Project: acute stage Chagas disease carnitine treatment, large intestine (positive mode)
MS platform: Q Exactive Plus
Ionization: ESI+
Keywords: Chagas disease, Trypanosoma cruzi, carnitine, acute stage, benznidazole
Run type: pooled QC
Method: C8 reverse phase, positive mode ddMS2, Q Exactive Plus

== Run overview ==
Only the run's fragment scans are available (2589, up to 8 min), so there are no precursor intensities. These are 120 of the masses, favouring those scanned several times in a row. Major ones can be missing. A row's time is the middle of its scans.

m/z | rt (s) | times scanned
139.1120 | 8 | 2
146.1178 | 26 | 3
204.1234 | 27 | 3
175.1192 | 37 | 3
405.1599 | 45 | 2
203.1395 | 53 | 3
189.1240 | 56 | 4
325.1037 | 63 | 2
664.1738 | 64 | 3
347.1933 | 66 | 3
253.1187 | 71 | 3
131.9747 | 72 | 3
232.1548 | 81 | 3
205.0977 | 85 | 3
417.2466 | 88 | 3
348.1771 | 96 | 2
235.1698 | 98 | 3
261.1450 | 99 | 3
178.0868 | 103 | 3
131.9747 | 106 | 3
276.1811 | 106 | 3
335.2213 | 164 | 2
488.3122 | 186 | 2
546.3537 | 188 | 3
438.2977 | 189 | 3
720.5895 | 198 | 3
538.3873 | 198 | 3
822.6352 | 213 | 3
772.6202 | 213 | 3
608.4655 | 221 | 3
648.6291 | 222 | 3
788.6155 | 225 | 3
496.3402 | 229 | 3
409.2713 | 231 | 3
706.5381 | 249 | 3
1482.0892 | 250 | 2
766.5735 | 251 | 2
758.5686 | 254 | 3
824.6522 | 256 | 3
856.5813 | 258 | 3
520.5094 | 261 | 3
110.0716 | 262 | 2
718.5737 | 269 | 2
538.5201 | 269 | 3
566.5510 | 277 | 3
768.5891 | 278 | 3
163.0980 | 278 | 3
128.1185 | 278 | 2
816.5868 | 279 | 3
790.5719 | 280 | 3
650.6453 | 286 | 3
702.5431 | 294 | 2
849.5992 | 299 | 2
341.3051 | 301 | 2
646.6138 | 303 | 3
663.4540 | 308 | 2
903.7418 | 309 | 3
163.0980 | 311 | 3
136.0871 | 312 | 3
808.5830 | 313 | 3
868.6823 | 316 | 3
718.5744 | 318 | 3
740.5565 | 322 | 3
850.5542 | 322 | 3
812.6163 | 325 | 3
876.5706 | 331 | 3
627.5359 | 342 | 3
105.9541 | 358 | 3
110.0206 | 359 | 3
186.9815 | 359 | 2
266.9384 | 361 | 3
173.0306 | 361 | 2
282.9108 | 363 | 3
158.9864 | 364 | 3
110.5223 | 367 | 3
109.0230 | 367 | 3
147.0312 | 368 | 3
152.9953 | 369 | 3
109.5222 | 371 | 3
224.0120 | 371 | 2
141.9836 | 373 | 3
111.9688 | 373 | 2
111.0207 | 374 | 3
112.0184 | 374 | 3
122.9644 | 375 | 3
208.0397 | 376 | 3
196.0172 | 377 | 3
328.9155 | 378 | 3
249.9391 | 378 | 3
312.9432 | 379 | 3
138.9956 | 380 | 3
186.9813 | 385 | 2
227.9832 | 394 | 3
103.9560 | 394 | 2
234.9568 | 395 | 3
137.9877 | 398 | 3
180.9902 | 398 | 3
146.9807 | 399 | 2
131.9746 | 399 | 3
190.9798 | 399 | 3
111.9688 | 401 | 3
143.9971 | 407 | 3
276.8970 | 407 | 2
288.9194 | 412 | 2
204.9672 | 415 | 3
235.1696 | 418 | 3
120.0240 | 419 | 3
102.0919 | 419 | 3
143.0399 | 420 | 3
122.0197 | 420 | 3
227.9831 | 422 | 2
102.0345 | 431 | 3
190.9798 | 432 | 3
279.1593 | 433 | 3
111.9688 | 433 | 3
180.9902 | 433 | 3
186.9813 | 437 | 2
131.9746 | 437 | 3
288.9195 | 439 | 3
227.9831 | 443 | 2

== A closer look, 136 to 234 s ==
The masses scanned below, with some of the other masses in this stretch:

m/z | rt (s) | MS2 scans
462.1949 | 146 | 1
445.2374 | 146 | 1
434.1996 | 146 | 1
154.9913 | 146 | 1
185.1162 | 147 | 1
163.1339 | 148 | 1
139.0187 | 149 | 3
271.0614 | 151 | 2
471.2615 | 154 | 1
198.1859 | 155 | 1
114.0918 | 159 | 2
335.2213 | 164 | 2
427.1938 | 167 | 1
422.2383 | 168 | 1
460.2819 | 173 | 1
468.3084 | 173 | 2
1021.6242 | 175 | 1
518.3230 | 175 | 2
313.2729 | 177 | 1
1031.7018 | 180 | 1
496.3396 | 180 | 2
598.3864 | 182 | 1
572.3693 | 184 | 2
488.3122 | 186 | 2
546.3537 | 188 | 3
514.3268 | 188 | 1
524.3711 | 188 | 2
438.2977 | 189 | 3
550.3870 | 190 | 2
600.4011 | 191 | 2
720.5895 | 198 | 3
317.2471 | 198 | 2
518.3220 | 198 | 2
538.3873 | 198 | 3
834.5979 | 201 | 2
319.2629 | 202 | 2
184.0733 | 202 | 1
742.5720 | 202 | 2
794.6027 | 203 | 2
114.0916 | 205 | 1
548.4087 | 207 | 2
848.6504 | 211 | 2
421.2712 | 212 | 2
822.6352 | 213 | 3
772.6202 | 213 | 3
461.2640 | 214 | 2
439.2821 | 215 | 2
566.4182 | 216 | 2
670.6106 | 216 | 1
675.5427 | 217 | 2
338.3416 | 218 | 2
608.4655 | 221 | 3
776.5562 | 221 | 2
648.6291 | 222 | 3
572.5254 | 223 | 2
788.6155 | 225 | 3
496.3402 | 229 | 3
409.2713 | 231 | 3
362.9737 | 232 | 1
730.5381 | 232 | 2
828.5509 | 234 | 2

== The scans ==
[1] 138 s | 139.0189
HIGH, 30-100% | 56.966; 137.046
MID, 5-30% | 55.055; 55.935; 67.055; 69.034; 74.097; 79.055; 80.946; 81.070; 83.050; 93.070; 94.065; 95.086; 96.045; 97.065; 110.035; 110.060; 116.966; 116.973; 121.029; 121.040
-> Likely inorganic or metal-containing ion. This scan alone may not settle the call. (p = 0.73)

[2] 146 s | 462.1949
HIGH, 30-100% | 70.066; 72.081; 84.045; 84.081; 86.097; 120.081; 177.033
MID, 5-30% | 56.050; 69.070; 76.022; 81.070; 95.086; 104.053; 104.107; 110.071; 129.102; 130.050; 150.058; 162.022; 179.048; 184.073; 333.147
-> By mass alone: 130.050 C5H8NO3+, 120.081 C8H10N+, 110.071 C5H8N3+, 104.107 C5H14NO+, 95.086 C7H11+, 86.097 C5H12N+, 84.081 C5H10N+, 84.045 C4H6NO+, 81.070 C6H9+, 72.081 C4H10N+, 70.066 C4H8N+, 69.070 C5H9+, 56.050 C3H6N+. Possible markers: 120.081 (phenylalanine immonium), 110.071 (histidine immonium), 104.107 (choline). Formula: undetermined. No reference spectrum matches.

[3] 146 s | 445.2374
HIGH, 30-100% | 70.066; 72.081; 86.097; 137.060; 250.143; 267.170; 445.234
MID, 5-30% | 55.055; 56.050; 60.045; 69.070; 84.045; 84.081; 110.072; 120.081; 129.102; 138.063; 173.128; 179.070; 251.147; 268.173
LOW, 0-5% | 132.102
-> By mass alone: 120.081 C8H10N+, 110.072 C5H8N3+, 86.097 C5H12N+, 84.081 C5H10N+, 84.045 C4H6NO+, 72.081 C4H10N+, 70.066 C4H8N+, 69.070 C5H9+, 60.045 C2H6NO+, 56.050 C3H6N+, 55.055 C4H7+. Possible markers: 84.081 (lysine or pipecolate immonium), 70.066 (proline immonium). Ranked ion formulas (unconfirmed): C21H37N2O6S+ 0.13. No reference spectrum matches.

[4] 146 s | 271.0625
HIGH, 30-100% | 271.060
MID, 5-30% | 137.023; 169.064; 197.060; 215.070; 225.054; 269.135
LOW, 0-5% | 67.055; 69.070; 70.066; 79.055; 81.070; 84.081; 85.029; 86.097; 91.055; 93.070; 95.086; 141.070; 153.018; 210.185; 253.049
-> By mass alone: 141.070 C11H9+, 95.086 C7H11+, 93.070 C7H9+, 91.055 C7H7+, 85.029 C4H5O2+, 81.070 C6H9+, 79.055 C6H7+, 70.066 C4H8N+, 69.070 C5H9+, 67.055 C5H7+. Possible markers: 91.055 (benzyl or tropylium), 70.066 (proline immonium). Formula: undetermined. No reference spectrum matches.

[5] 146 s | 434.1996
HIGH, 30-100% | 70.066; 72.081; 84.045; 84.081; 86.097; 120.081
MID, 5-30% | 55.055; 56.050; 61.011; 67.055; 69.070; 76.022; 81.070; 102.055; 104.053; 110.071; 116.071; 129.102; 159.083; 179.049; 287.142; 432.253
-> By mass alone: 120.081 C8H10N+, 116.071 C5H10NO2+, 110.071 C5H8N3+, 102.055 C4H8NO2+, 86.097 C5H12N+, 84.081 C5H10N+, 84.045 C4H6NO+, 81.070 C6H9+, 72.081 C4H10N+, 70.066 C4H8N+, 69.070 C5H9+, 67.055 C5H7+, 56.050 C3H6N+, 55.055 C4H7+. Possible markers: 120.081 (phenylalanine immonium), 110.071 (histidine immonium), 86.097 (leucine or isoleucine immonium). Formula: undetermined. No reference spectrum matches.

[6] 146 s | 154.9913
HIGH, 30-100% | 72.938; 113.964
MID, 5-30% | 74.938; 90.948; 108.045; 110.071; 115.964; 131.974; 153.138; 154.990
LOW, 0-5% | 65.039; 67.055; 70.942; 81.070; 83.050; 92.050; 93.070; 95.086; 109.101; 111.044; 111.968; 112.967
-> Probably not a sample metabolite as such: iron adduct ion, FeC4H7N2O+. (p = 0.94)

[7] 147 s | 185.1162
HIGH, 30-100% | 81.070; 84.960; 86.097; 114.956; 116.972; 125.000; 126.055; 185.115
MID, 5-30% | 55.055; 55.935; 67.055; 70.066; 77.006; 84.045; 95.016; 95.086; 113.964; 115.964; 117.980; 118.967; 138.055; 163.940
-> By mass alone: 95.086 C7H11+, 81.070 C6H9+, 67.055 C5H7+, 55.055 C4H7+. Formula: undetermined. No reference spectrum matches.

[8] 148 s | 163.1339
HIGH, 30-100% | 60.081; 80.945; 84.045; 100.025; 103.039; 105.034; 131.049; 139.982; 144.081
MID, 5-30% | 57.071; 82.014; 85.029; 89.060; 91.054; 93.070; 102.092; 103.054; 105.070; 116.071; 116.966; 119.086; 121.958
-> By mass alone: 119.086 C9H11+, 105.070 C8H9+, 93.070 C7H9+, 91.054 C7H7+, 89.060 C4H9O2+, 57.071 C4H9+. Possible markers: 91.054 (benzyl or tropylium), 89.060 (polyethylene glycol unit). Formula: undetermined. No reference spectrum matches.

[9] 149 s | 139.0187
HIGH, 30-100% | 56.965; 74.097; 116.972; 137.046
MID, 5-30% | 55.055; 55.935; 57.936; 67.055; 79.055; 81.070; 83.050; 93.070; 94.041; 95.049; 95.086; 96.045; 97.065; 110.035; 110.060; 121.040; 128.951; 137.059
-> Likely inorganic or metal-containing ion. This scan alone may not settle the call. (p = 0.74)

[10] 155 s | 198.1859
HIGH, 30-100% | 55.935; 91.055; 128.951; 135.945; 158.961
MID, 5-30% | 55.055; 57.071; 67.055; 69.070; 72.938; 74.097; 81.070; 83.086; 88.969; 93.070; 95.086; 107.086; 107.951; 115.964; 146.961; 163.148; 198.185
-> C12H24NO+; most likely C12H20O as [M+NH4]+. No structure assigned. Much of the strong signal is not assigned to this ion.

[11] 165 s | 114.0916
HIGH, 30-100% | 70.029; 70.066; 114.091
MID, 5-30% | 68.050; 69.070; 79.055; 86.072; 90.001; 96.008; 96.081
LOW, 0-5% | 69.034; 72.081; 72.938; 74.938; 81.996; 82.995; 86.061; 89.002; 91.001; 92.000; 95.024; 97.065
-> C6H12NO+; most likely C6H11NO as [M+H]+. No structure assigned. (p = 0.77).
Peaks: 68.050 C4H6N+ loss of C2H6O; 69.034 C4H5O+ loss of C2H7N; 69.070 C5H9+ loss of CH3NO; 70.029 C3H4NO+ loss of C3H8; 70.066 C4H8N+ loss of C2H4O; 72.081 C4H10N+ loss of C2H2O; 79.055 C6H7+ loss of H2O + NH3; 86.061 C4H8NO+ loss of C2H4; 96.081 C6H10N+ loss of H2O; 97.065 C6H9O+ loss of NH3; 114.091 C6H12NO+ precursor

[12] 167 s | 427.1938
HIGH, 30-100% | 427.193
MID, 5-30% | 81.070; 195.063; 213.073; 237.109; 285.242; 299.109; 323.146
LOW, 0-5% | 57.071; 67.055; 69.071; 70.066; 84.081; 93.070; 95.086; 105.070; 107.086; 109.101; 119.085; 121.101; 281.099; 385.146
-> By mass alone: 121.101 C9H13+, 119.085 C9H11+, 109.101 C8H13+, 107.086 C8H11+, 105.070 C8H9+, 95.086 C7H11+, 93.070 C7H9+, 84.081 C5H10N+, 81.070 C6H9+, 70.066 C4H8N+, 69.071 C5H9+, 67.055 C5H7+, 57.071 C4H9+. Possible markers: 84.081 (lysine or pipecolate immonium), 70.066 (proline immonium). Formula: undetermined. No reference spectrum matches.

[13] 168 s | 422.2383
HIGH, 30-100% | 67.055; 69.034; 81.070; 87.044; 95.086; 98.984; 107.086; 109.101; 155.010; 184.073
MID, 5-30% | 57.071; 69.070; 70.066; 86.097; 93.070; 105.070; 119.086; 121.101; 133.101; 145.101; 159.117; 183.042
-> By mass alone: 159.117 C12H15+, 145.101 C11H13+, 133.101 C10H13+, 121.101 C9H13+, 119.086 C9H11+, 109.101 C8H13+, 107.086 C8H11+, 105.070 C8H9+, 95.086 C7H11+, 93.070 C7H9+, 87.044 C4H7O2+, 86.097 C5H12N+, 81.070 C6H9+, 70.066 C4H8N+, 69.070 C5H9+, 69.034 C4H5O+, 67.055 C5H7+, 57.071 C4H9+. Possible markers: 70.066 (proline immonium). Formula: undetermined. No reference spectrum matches.

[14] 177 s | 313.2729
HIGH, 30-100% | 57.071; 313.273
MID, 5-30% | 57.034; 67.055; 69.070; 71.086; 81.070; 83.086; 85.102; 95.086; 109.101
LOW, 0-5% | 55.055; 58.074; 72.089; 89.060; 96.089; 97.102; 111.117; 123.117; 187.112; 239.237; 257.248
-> The ion is C19H37O3+. Possibly formed in the source. (p = 1.00).
Peaks: 55.055 C4H7+; 57.034 C3H5O+; 57.071 C4H9+; 67.055 C5H7+; 69.070 C5H9+; 71.086 C5H11+; 81.070 C6H9+; 83.086 C6H11+; 85.102 C6H13+; 95.086 C7H11+; 97.102 C7H13+; 109.101 C8H13+; 123.117 C9H15+ loss of C10H22O3; 239.237 C16H31O+ loss of C3H6O2; 313.273 C19H37O3+ precursor

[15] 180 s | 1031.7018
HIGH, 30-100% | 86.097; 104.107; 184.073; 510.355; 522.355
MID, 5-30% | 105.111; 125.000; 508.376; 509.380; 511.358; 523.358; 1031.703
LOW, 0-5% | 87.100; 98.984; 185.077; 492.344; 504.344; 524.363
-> By mass alone: 104.107 C5H14NO+, 86.097 C5H12N+. Possible markers: 104.107 (choline). Formula: undetermined. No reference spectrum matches.

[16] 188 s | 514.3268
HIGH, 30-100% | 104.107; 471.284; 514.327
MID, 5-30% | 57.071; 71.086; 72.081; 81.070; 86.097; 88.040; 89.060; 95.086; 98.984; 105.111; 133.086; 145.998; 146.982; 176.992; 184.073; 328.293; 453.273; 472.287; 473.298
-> Likely the lipid LPE O-20:2 (C25H50NO6P, [M+Na]+). (p = 0.76).
Peaks: 57.071 C4H9+; 71.086 C5H11+; 72.081 C4H10N+; 81.070 C6H9+; 86.097 C5H12N+; 88.040 C3H6NO2+; 95.086 C7H11+; 104.107 C5H14NO+; 145.998 C2H6NNaO3P+; 146.982 C2H5NaO4P+; 176.992 C3H7NaO5P+; 471.284 C23H45NaO6P+ loss of C2H5N; 514.327 C25H50NNaO6P+ precursor

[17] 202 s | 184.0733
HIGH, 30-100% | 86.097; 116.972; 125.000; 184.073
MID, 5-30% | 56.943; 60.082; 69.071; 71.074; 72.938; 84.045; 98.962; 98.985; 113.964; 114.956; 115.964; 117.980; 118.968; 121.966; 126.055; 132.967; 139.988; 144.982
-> The ion is C5H15NO4P+. Possibly formed in the source.

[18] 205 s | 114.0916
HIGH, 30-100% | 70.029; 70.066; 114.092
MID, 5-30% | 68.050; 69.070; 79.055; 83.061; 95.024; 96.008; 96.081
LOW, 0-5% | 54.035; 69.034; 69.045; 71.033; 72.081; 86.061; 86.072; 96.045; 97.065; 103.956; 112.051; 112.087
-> C6H12NO+; most likely C6H11NO as [M+H]+. No structure assigned. (p = 0.78).
Peaks: 68.050 C4H6N+ loss of C2H6O; 69.034 C4H5O+ loss of C2H7N; 69.070 C5H9+ loss of CH3NO; 70.029 C3H4NO+ loss of C3H8; 70.066 C4H8N+ loss of C2H4O; 72.081 C4H10N+ loss of C2H2O; 79.055 C6H7+ loss of H2O + NH3; 86.061 C4H8NO+ loss of C2H4; 96.081 C6H10N+ loss of H2O; 114.092 C6H12NO+ precursor

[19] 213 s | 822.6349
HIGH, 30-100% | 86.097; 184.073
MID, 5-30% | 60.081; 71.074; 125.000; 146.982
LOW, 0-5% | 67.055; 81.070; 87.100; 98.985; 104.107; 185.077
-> Likely the lipid PC O-40:5 (C48H88NO7P, [M+H]+). (p = 0.89).
Peaks: 60.081 C3H10N+; 86.097 C5H12N+; 125.000 C2H6O4P+; 184.073 C5H15NO4P+

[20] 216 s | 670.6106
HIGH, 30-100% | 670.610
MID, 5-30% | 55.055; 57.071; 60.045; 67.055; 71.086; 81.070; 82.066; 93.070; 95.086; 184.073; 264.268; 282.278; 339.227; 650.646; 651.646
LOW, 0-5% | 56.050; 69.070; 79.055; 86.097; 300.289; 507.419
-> By mass alone: 95.086 C7H11+, 93.070 C7H9+, 86.097 C5H12N+, 82.066 C5H8N+, 81.070 C6H9+, 79.055 C6H7+, 71.086 C5H11+, 69.070 C5H9+, 67.055 C5H7+, 60.045 C2H6NO+, 57.071 C4H9+, 56.050 C3H6N+, 55.055 C4H7+. Formula: undetermined. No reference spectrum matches.

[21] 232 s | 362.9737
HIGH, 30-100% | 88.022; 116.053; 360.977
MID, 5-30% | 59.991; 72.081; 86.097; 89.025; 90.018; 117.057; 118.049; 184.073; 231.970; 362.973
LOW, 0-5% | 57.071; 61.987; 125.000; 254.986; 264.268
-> By mass alone: 86.097 C5H12N+, 72.081 C4H10N+. Formula: undetermined. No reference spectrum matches.

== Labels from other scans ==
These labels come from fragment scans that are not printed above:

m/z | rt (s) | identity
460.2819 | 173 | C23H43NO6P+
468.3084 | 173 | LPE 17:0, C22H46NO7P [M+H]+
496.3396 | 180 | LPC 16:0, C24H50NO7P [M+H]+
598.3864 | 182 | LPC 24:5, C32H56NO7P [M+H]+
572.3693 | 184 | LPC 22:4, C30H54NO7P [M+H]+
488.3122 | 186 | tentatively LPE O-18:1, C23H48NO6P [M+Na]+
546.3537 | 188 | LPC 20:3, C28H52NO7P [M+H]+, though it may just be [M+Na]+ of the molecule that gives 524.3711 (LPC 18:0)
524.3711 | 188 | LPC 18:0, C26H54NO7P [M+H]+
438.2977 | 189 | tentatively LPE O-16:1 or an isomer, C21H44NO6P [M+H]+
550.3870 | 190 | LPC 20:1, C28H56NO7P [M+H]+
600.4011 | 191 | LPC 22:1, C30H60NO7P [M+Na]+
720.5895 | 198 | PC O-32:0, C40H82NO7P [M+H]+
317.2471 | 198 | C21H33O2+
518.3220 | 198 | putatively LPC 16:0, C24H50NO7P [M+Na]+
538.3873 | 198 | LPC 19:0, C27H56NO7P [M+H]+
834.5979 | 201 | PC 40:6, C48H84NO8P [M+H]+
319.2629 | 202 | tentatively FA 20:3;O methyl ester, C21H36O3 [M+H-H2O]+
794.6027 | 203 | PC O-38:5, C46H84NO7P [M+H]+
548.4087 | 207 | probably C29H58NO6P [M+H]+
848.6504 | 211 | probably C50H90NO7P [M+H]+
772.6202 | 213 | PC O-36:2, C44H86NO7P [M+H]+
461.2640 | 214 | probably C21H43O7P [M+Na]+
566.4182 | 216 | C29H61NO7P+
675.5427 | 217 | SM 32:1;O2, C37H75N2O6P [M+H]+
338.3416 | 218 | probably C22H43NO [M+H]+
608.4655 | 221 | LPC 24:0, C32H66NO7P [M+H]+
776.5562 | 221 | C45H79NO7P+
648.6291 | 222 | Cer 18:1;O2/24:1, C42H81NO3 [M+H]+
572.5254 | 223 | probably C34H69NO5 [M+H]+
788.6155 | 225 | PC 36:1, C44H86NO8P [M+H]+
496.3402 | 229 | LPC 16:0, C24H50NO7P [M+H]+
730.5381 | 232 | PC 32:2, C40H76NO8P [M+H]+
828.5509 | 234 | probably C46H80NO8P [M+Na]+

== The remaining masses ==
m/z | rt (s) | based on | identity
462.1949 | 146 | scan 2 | not assigned
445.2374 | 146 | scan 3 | not assigned
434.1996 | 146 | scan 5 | not assigned
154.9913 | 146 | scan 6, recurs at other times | probably an iron adduct ion (perhaps background, or a peak's tail)
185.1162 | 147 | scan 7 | not assigned
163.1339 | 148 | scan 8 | not assigned
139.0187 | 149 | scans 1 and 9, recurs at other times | probably an inorganic or metal-containing ion (perhaps background, or a peak's tail)
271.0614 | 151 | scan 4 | not assigned
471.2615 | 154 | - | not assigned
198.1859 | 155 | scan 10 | probably C12H20O [M+NH4]+ (the spectrum may be mixed)
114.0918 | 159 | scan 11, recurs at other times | probably C6H11NO [M+H]+ (perhaps background, or a peak's tail)
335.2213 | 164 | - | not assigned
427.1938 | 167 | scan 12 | not assigned
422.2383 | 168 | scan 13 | not assigned
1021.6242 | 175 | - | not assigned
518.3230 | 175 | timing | probably [M+Na]+ of the molecule that gives 496.3396 (LPC 16:0)
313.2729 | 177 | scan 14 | C19H37O3+
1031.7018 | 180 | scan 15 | not assigned
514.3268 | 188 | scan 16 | likely LPE O-20:2, C25H50NO6P [M+Na]+
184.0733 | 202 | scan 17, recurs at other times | probably C5H15NO4P+ (perhaps background, or a peak's tail)
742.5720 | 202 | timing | probably [M+Na]+ of the molecule that gives 720.5895 (PC O-32:0)
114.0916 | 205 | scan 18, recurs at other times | probably C6H11NO [M+H]+ (perhaps background, or a peak's tail)
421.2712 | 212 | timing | probably [M+H-H2O]+ of the molecule that gives 461.2640 (C21H43O7P)
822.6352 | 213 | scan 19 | likely PC O-40:5, C48H88NO7P [M+H]+
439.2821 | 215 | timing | probably [M+H]+ of the molecule that gives 461.2640 (C21H43O7P)
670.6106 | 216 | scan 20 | not assigned
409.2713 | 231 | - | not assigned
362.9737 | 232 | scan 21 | not assigned

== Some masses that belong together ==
- At 180 s, 2 masses probably come from one molecule, LPC 16:0 (C24H50NO7P): 496.3396 [M+H]+ and 518.3230 [M+Na]+.
- At 198 s, 2 masses probably come from one molecule, PC O-32:0 (C40H82NO7P): 720.5895 [M+H]+ and 742.5720 [M+Na]+.
- At 214 s, 3 masses probably come from one molecule, C21H43O7P: 461.2640 [M+Na]+, 439.2821 [M+H]+ and 421.2712 [M+H-H2O]+.